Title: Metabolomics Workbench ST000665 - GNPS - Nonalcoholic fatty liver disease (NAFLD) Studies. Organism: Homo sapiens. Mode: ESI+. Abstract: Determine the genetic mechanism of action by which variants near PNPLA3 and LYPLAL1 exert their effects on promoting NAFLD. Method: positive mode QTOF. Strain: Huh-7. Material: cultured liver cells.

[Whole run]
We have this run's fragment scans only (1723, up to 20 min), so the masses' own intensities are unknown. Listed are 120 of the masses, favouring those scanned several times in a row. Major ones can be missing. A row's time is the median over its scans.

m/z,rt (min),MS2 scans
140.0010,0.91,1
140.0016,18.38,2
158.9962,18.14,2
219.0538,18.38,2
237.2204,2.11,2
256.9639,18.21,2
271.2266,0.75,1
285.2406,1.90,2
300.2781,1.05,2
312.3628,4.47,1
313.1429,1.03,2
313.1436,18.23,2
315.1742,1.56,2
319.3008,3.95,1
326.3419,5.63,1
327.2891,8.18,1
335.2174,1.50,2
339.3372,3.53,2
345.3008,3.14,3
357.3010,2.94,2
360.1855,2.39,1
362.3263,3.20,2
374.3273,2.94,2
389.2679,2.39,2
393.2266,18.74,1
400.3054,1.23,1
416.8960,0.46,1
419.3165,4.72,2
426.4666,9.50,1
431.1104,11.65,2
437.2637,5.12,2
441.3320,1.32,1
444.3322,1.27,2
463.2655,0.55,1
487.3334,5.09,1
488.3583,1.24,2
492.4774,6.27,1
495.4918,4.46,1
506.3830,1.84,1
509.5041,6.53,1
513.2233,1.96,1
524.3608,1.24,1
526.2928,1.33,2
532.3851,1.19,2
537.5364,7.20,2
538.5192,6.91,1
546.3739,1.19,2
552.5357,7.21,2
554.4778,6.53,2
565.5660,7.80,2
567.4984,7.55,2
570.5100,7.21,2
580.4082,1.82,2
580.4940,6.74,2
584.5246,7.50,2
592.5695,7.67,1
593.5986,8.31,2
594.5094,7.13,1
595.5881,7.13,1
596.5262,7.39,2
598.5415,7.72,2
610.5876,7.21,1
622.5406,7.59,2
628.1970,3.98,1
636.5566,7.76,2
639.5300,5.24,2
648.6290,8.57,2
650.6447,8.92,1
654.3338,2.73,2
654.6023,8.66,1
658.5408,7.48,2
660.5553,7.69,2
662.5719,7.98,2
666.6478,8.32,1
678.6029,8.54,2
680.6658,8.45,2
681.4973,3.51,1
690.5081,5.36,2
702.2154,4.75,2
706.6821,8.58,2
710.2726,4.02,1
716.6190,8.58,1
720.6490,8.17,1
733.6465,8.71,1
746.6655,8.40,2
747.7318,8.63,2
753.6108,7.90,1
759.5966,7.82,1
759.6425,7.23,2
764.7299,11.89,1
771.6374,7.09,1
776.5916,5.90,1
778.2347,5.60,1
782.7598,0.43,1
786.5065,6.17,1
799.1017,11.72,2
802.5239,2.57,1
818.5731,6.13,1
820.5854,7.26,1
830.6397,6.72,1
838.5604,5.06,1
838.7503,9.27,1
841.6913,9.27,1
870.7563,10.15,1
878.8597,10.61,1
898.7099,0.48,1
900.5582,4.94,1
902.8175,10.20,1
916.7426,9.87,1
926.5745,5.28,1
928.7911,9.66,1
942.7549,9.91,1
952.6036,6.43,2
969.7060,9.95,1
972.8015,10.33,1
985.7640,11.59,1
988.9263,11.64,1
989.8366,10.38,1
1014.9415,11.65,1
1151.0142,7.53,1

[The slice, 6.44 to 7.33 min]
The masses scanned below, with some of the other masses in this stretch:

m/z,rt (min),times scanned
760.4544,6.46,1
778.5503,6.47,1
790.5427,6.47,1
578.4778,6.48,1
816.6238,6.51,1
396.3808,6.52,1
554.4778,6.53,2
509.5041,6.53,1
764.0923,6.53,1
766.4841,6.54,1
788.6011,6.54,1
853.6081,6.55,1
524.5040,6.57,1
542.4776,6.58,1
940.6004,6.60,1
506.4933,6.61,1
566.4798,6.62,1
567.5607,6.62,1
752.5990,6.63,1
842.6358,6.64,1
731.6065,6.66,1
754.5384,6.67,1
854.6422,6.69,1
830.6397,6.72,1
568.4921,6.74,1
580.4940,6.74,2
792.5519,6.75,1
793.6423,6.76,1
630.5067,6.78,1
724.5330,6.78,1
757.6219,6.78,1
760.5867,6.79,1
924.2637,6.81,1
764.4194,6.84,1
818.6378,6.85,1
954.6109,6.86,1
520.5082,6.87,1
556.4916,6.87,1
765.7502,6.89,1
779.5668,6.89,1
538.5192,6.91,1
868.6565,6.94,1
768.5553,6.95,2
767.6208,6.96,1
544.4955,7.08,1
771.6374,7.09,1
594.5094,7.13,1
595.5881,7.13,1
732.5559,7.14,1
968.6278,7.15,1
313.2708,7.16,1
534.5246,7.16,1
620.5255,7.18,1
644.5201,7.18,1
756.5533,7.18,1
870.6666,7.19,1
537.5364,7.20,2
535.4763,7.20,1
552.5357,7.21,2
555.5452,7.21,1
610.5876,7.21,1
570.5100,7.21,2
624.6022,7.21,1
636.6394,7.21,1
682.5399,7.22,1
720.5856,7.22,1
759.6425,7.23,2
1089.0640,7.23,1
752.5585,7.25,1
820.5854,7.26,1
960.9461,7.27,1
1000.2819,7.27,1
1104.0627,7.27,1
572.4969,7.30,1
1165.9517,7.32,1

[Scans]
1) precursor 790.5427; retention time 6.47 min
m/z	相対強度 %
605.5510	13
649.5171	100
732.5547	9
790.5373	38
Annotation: PE 40:7, C45H76NO8P, [M+H]+; phosphatidylethanolamine by its class-specific fragments. Sum composition; the individual chains are not resolved.
Peak assignments:
  790.5373 C45H77NO8P+ precursor
  605.5510 C39H73O4+ (loss of C6H4NO4P)

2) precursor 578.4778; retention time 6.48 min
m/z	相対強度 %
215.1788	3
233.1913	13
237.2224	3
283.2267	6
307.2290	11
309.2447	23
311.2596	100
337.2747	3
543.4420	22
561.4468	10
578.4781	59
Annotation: Level 3: DG 32:4 | C35H60O5 | [M+NH4]+.
Peak assignments:
  578.4781 C35H64NO5+ precursor
  543.4420 C35H59O4+ (loss of H2O + NH3)
  311.2596 C19H35O3+
  309.2447 C19H33O3+
  307.2290 C19H31O3+
  283.2267 C17H31O3+
  233.1913 C16H25O+

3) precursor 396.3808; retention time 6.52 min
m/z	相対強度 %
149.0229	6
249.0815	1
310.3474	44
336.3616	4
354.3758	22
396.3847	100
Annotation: Ion formula C25H50NO2+; adduct and structure open.
Peak assignments:
  396.3847 C25H50NO2+ precursor
  354.3758 C23H48NO+ (loss of C2H2O)
  336.3616 C23H46N+ (loss of C2H4O2)
  310.3474 C21H44N+ (loss of C4H6O2)

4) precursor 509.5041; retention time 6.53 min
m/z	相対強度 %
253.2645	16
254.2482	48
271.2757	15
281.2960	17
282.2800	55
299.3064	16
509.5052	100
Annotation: C32H65N2O2+; most likely C32H64N2O2 as [M+H]+. No structure assigned. Class: Fatty Acyls.
Ranked candidates for C32H64N2O2 [M+H]+:
  50% N-[2-(tetradecanoylamino)ethyl]hexadecanamide, CCCCCCCCCCCCCCCC(=O)NCCNC(=O)CCCCCCCCCCCCC
  50% not listed
Peak assignments:
  509.5052 C32H65N2O2+ precursor
  299.3064 C18H39N2O+
  282.2800 C18H36NO+
  281.2960 C18H37N2+
  271.2757 C16H35N2O+
  254.2482 C16H32NO+
  253.2645 C16H33N2+

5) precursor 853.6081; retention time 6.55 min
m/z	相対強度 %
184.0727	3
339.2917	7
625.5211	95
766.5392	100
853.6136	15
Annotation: Tentative composition C47H86N2O9P+.
Peak assignments:
  853.6136 C47H86N2O9P+ precursor
  766.5392 C43H77NO8P+ (loss of C4H9NO)

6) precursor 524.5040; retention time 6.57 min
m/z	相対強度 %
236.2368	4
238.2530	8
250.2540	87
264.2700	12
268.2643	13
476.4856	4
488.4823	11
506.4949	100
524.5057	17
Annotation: A weak lead: Cer 33:1;O2, C33H65NO3, [M+H]+.
Peak assignments:
  524.5057 C33H66NO3+ precursor
  506.4949 C33H64NO2+ (loss of H2O)
  488.4823 C33H62NO+ (loss of 2 H2O)
  268.2643 C17H34NO+
  264.2700 C18H34N+
  250.2540 C17H32N+
  238.2530 C16H32N+

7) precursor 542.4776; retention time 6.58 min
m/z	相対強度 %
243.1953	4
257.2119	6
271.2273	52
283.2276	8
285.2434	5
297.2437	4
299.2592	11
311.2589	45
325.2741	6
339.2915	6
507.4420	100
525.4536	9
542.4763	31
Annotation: The fragments point to diacylglycerol: DG 13:0_16:1, C32H60O5, [M+NH4]+. Chain lengths come from the fragments; sn-positions and double-bond positions are open.
Peak assignments:
  542.4763 C32H64NO5+ precursor
  525.4536 C32H61O5+ (loss of NH3)
  507.4420 C32H59O4+ (loss of H2O + NH3)
  339.2915 C21H39O3+
  325.2741 C20H37O3+
  311.2589 C19H35O3+
  299.2592 C18H35O3+
  297.2437 C18H33O3+
  285.2434 C17H33O3+
  283.2276 C17H31O3+
  271.2273 C16H31O3+
  257.2119 C15H29O3+
  243.1953 C14H27O3+

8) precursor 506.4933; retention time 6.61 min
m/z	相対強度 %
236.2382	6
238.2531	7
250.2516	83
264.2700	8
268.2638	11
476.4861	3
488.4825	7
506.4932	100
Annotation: Appears at about the same time as scan 6, and the two masses fit one molecule, C33H65NO3, as [M+H]+ there and [M+H-H2O]+ here. That would make the ion C33H64NO2+.

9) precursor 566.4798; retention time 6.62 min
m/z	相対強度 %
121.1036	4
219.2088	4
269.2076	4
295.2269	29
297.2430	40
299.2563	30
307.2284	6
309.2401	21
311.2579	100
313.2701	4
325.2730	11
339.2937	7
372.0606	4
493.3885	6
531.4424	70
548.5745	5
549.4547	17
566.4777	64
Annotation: Level 3: DG 31:3 | C34H60O5 | [M+NH4]+.
Peak assignments:
  566.4777 C34H64NO5+ precursor
  549.4547 C34H61O5+ (loss of NH3)
  531.4424 C34H59O4+ (loss of H2O + NH3)
  493.3885 C30H53O5+ (loss of C4H11N)
  325.2730 C20H37O3+
  311.2579 C19H35O3+
  307.2284 C19H31O3+
  297.2430 C18H33O3+
  295.2269 C18H31O3+

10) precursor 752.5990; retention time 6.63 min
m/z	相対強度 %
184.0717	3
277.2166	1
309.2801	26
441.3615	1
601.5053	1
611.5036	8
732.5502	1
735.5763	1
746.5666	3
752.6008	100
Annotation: Formula candidates: C42H83NNaO8+, score 0.12.

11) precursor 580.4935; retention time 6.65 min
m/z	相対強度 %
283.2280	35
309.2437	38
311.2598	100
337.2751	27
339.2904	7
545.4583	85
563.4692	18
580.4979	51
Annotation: DG 32:3, C35H62O5, [M+NH4]+; diacylglycerol by its class-specific fragments.
Peak assignments:
  580.4979 C35H66NO5+ precursor
  563.4692 C35H63O5+ (loss of NH3)
  545.4583 C35H61O4+ (loss of H2O + NH3)
  339.2904 C21H39O3+
  337.2751 C21H37O3+
  311.2598 C19H35O3+
  309.2437 C19H33O3+
  283.2280 C17H31O3+

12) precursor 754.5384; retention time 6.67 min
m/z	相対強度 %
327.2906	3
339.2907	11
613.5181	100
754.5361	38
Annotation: PE 37:4, C42H76NO8P, [M+H]+; phosphatidylethanolamine by its class-specific fragments.
Peak assignments:
  754.5361 C42H77NO8P+ precursor
  613.5181 C40H69O4+ (loss of C2H8NO4P)
  339.2907 C21H39O3+

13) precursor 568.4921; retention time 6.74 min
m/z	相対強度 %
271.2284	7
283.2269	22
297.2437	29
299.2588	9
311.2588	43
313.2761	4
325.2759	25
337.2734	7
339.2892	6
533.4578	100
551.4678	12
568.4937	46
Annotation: DG 31:2, C34H62O5, [M+NH4]+; diacylglycerol by its class-specific fragments.
Peak assignments:
  568.4937 C34H66NO5+ precursor
  551.4678 C34H63O5+ (loss of NH3)
  533.4578 C34H61O4+ (loss of H2O + NH3)
  339.2892 C21H39O3+
  337.2734 C21H37O3+
  325.2759 C20H37O3+
  311.2588 C19H35O3+
  299.2588 C18H35O3+
  297.2437 C18H33O3+
  283.2269 C17H31O3+
  271.2284 C16H31O3+

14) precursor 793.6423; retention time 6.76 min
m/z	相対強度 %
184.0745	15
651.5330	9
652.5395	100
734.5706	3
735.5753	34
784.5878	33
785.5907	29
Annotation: Likely the lipid PC 35:0 (C43H86NO8P, [M+NH4]+).
Peak assignments:
  651.5330 C36H76O7P+ (loss of C7H14N2O)
  184.0745 C5H15NO4P+

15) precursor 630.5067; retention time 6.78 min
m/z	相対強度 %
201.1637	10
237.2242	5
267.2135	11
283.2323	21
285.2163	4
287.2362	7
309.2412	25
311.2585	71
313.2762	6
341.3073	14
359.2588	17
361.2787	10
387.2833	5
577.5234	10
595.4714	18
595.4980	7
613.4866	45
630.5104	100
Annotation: Fragments are those of a diacylglycerol. Mass fits DG 36:6, C39H64O5, as [M+NH4]+.
Peak assignments:
  630.5104 C39H68NO5+ precursor
  613.4866 C39H65O5+ (loss of NH3)
  595.4980 C39H65NO3+•
  595.4714 C39H63O4+ (loss of H2O + NH3)
  359.2588 C23H35O3+
  341.3073 C21H41O3+
  313.2762 C19H37O3+
  311.2585 C19H35O3+
  309.2412 C19H33O3+
  287.2362 C20H31O+
  201.1637 C15H21+

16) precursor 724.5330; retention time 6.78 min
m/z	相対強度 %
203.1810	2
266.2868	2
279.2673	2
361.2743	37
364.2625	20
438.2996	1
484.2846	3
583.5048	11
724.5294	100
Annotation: Ion formula C41H75NO7P+; adduct and structure open. Class: Glycerophospholipids.
Peak assignments:
  724.5294 C41H75NO7P+ precursor
  484.2846 C25H43NO6P+
  361.2743 C23H37O3+
  279.2673 C19H35O+
  203.1810 C15H23+

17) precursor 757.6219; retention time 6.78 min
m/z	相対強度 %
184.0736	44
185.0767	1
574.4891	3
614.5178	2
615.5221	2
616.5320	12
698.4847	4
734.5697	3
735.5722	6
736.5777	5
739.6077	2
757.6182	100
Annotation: Likely the lipid SM 38:2;O2 (C43H85N2O6P, [M+H]+).
Peak assignments:
  757.6182 C43H86N2O6P+ precursor
  615.5221 C35H72N2O4P+ (loss of C8H14O2)
  184.0736 C5H15NO4P+

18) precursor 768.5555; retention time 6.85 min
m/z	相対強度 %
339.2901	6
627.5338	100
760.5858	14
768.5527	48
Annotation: Ion formula C43H79NO8P+; adduct and structure open. Class: Glycerophospholipids.
Peak assignments:
  768.5527 C43H79NO8P+ precursor
  627.5338 C41H71O4+ (loss of C2H8NO4P)
  339.2901 C21H39O3+

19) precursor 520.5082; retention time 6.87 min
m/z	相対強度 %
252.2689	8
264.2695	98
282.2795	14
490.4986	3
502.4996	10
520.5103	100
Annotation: Ion formula C34H66NO2+; adduct and structure open. Class: Sphingolipids.
Peak assignments:
  520.5103 C34H66NO2+ precursor
  502.4996 C34H64NO+ (loss of H2O)
  282.2795 C18H36NO+
  264.2695 C18H34N+
  252.2689 C17H34N+

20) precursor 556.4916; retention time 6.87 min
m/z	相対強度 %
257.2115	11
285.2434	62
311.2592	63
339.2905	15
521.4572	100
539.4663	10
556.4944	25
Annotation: DG 14:0_16:1, C33H62O5, [M+NH4]+; diacylglycerol by its class-specific fragments.
Peak assignments:
  556.4944 C33H66NO5+ precursor
  539.4663 C33H63O5+ (loss of NH3)
  521.4572 C33H61O4+ (loss of H2O + NH3)
  339.2905 C21H39O3+
  311.2592 C19H35O3+
  285.2434 C17H33O3+
  257.2115 C15H29O3+

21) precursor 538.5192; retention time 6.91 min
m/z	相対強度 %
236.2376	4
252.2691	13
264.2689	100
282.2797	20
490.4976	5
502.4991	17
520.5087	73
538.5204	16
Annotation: Cer 18:1;O2/16:0, C34H67NO3, [M+H]+; ceramide by its class-specific fragments.
Peak assignments:
  538.5204 C34H68NO3+ precursor
  520.5087 C34H66NO2+ (loss of H2O)
  502.4991 C34H64NO+ (loss of 2 H2O)
  490.4976 C33H64NO+ (loss of CH4O2)
  282.2797 C18H36NO+
  264.2689 C18H34N+
  252.2691 C17H34N+
  236.2376 C16H30N+

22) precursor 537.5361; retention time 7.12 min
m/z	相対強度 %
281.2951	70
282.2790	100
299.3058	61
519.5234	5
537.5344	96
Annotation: Ion formula C34H69N2O2+; adduct and structure open. Class: Fatty Acyls.
Peak assignments:
  537.5344 C34H69N2O2+ precursor
  519.5234 C34H67N2O+ (loss of H2O)
  299.3058 C18H39N2O+
  282.2790 C18H36NO+
  281.2951 C18H37N2+

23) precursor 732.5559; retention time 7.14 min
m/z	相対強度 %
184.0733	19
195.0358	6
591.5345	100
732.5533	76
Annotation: Tentative composition C40H79NO8P+. Class: Glycerophospholipids.
Peak assignments:
  732.5533 C40H79NO8P+ precursor
  591.5345 C38H71O4+ (loss of C2H8NO4P)
  184.0733 C5H15NO4P+

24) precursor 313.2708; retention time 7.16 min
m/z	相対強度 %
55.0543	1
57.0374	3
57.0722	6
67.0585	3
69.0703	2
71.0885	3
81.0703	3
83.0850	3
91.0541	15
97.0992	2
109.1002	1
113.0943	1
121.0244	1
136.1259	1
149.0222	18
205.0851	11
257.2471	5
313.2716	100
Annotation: By mass alone: 91.0541 C7H7+, 83.0850 C6H11+, 81.0703 C6H9+, 69.0703 C5H9+, 55.0543 C4H7+. Possible markers: 91.0541 (benzyl or tropylium).

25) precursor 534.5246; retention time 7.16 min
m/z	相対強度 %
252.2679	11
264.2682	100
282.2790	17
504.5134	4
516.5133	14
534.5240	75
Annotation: Ion formula C35H68NO2+; adduct and structure open. Class: Sphingolipids.
Peak assignments:
  534.5240 C35H68NO2+ precursor
  516.5133 C35H66NO+ (loss of H2O)
  282.2790 C18H36NO+
  264.2682 C18H34N+
  252.2679 C17H34N+

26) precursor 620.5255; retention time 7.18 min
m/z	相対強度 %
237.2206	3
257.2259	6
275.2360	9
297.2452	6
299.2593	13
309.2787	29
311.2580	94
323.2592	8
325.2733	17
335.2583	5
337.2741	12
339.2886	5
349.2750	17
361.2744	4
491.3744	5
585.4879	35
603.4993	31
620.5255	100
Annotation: [M+NH4]+ of DG 35:4, C38H66O5 (rule-based lipid annotation).
Peak assignments:
  620.5255 C38H70NO5+ precursor
  603.4993 C38H67O5+ (loss of NH3)
  585.4879 C38H65O4+ (loss of H2O + NH3)
  491.3744 C30H51O5+ (loss of C8H19N)
  361.2744 C23H37O3+
  349.2750 C22H37O3+
  339.2886 C21H39O3+
  337.2741 C21H37O3+
  335.2583 C21H35O3+
  325.2733 C20H37O3+
  323.2592 C20H35O3+
  311.2580 C19H35O3+
  309.2787 C20H37O2+
  299.2593 C18H35O3+
  275.2360 C19H31O+
  257.2259 C19H29+

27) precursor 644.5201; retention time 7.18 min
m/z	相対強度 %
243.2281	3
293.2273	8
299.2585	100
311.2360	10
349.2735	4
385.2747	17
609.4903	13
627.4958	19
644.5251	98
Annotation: Tentative composition C40H70NO5+.
Peak assignments:
  644.5251 C40H70NO5+ precursor
  627.4958 C40H67O5+ (loss of NH3)
  609.4903 C40H65O4+ (loss of H2O + NH3)
  385.2747 C25H37O3+
  311.2360 C22H31O+
  299.2585 C18H35O3+
  293.2273 C22H29+

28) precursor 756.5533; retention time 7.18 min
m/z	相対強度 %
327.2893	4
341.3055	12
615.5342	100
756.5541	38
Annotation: PE 37:3, C42H78NO8P, [M+H]+; phosphatidylethanolamine by its class-specific fragments.
Peak assignments:
  756.5541 C42H79NO8P+ precursor
  615.5342 C40H71O4+ (loss of C2H8NO4P)
  341.3055 C21H41O3+

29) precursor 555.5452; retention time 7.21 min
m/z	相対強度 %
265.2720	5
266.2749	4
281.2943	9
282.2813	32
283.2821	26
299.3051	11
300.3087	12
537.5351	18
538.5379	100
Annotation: Tentative composition C34H71N2O3+. This ion alone may not settle the call.

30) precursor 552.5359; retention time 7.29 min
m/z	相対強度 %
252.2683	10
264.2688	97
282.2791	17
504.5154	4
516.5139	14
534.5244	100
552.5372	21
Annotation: Level 3: Cer 18:1;O2/17:0 | C35H69NO3 | [M+H]+.
Peak assignments:
  552.5372 C35H70NO3+ precursor
  534.5244 C35H68NO2+ (loss of H2O)
  516.5139 C35H66NO+ (loss of 2 H2O)
  504.5154 C34H66NO+ (loss of CH4O2)
  282.2791 C18H36NO+
  264.2688 C18H34N+
  252.2683 C17H34N+

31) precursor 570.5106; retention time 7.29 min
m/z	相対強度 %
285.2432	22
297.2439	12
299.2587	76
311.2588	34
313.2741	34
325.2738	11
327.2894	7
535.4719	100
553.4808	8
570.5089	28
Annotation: [M+NH4]+ of DG 31:1, C34H64O5 (rule-based lipid annotation).
Peak assignments:
  570.5089 C34H68NO5+ precursor
  553.4808 C34H65O5+ (loss of NH3)
  535.4719 C34H63O4+ (loss of H2O + NH3)
  327.2894 C20H39O3+
  325.2738 C20H37O3+
  313.2741 C19H37O3+
  311.2588 C19H35O3+
  299.2587 C18H35O3+
  297.2439 C18H33O3+
  285.2432 C17H33O3+

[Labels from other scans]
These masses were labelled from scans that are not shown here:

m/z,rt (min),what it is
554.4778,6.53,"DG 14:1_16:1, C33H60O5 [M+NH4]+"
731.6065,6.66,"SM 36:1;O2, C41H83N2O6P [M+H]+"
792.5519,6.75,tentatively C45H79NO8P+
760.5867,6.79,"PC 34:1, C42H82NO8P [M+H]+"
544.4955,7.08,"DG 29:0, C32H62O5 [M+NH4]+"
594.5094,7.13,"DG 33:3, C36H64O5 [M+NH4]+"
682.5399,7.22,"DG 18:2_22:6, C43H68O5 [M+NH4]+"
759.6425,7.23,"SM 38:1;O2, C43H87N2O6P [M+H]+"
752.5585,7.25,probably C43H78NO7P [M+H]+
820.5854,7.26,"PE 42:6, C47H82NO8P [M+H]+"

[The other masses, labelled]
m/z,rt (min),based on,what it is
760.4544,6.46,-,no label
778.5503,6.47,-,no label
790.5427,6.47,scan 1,"PE 40:7, C45H76NO8P [M+H]+"
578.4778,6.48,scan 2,"DG 32:4, C35H60O5 [M+NH4]+"
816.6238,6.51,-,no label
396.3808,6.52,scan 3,C25H50NO2+
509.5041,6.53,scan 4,probably C32H64N2O2 [M+H]+
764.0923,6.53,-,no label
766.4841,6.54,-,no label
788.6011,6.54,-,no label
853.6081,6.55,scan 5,tentatively C47H86N2O9P+
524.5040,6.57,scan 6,"tentatively Cer 33:1;O2, C33H65NO3 [M+H]+"
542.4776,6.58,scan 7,"DG 13:0_16:1, C32H60O5 [M+NH4]+"
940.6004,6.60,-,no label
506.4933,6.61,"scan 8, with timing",probably [M+H-H2O]+ of the molecule that gives 524.5040 (tentatively Cer 33:1;O2)
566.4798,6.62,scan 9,"DG 31:3, C34H60O5 [M+NH4]+"
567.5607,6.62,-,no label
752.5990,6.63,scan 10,no label
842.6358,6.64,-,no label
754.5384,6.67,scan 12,"PE 37:4, C42H76NO8P [M+H]+"
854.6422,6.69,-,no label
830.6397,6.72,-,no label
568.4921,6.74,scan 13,"DG 31:2, C34H62O5 [M+NH4]+"
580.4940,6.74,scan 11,"DG 32:3, C35H62O5 [M+NH4]+"
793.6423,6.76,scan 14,"likely PC 35:0, C43H86NO8P [M+NH4]+"
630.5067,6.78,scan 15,"DG 36:6, C39H64O5 [M+NH4]+"
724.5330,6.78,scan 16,C41H75NO7P+
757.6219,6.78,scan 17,"likely SM 38:2;O2, C43H85N2O6P [M+H]+"
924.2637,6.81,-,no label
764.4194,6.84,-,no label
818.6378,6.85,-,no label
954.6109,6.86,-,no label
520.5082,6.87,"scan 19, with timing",probably [M+H-H2O]+ of the molecule that gives 538.5192 (Cer 18:1;O2/16:0)
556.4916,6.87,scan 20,"DG 14:0_16:1, C33H62O5 [M+NH4]+"
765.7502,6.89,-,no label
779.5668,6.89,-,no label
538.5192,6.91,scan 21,"Cer 18:1;O2/16:0, C34H67NO3 [M+H]+"
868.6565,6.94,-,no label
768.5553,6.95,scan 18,C43H79NO8P+
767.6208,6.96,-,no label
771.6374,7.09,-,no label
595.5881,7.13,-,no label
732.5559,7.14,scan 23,tentatively C40H79NO8P+
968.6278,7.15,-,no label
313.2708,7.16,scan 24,no label
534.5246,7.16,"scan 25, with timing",probably [M+H-H2O]+ of the molecule that gives 552.5357 (Cer 18:1;O2/17:0)
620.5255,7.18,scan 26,"DG 35:4, C38H66O5 [M+NH4]+"
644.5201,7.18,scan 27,tentatively C40H70NO5+
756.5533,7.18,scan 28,"PE 37:3, C42H78NO8P [M+H]+"
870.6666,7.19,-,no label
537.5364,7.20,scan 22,C34H69N2O2+
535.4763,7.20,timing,probably [M+H-H2O]+ of the molecule that gives 570.5100 (DG 31:1)
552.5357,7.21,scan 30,"Cer 18:1;O2/17:0, C35H69NO3 [M+H]+"
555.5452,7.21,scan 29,tentatively C34H71N2O3+
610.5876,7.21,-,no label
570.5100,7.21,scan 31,"DG 31:1, C34H64O5 [M+NH4]+"
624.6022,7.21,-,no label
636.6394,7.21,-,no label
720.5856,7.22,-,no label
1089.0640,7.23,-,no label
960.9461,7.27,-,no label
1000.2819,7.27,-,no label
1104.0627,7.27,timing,probably [2M+H]+ of the molecule that gives 552.5357 (Cer 18:1;O2/17:0)
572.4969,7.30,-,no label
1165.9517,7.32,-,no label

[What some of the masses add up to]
- At 6.57 min, 2 masses probably come from one molecule, tentatively Cer 33:1;O2 (C33H65NO3): 524.5040 [M+H]+ and 506.4933 [M+H-H2O]+.
- At 6.91 min, 2 masses probably come from one molecule, Cer 18:1;O2/16:0 (C34H67NO3): 538.5192 [M+H]+ and 520.5082 [M+H-H2O]+.
- At 7.21 min, 3 masses probably come from one molecule, Cer 18:1;O2/17:0 (C35H69NO3): 552.5357 [M+H]+, 534.5246 [M+H-H2O]+ and 1104.0627 [2M+H]+.
- At 7.21 min, 2 masses probably come from one molecule, DG 31:1 (C34H64O5): 570.5100 [M+NH4]+ and 535.4763 [M+H-H2O]+.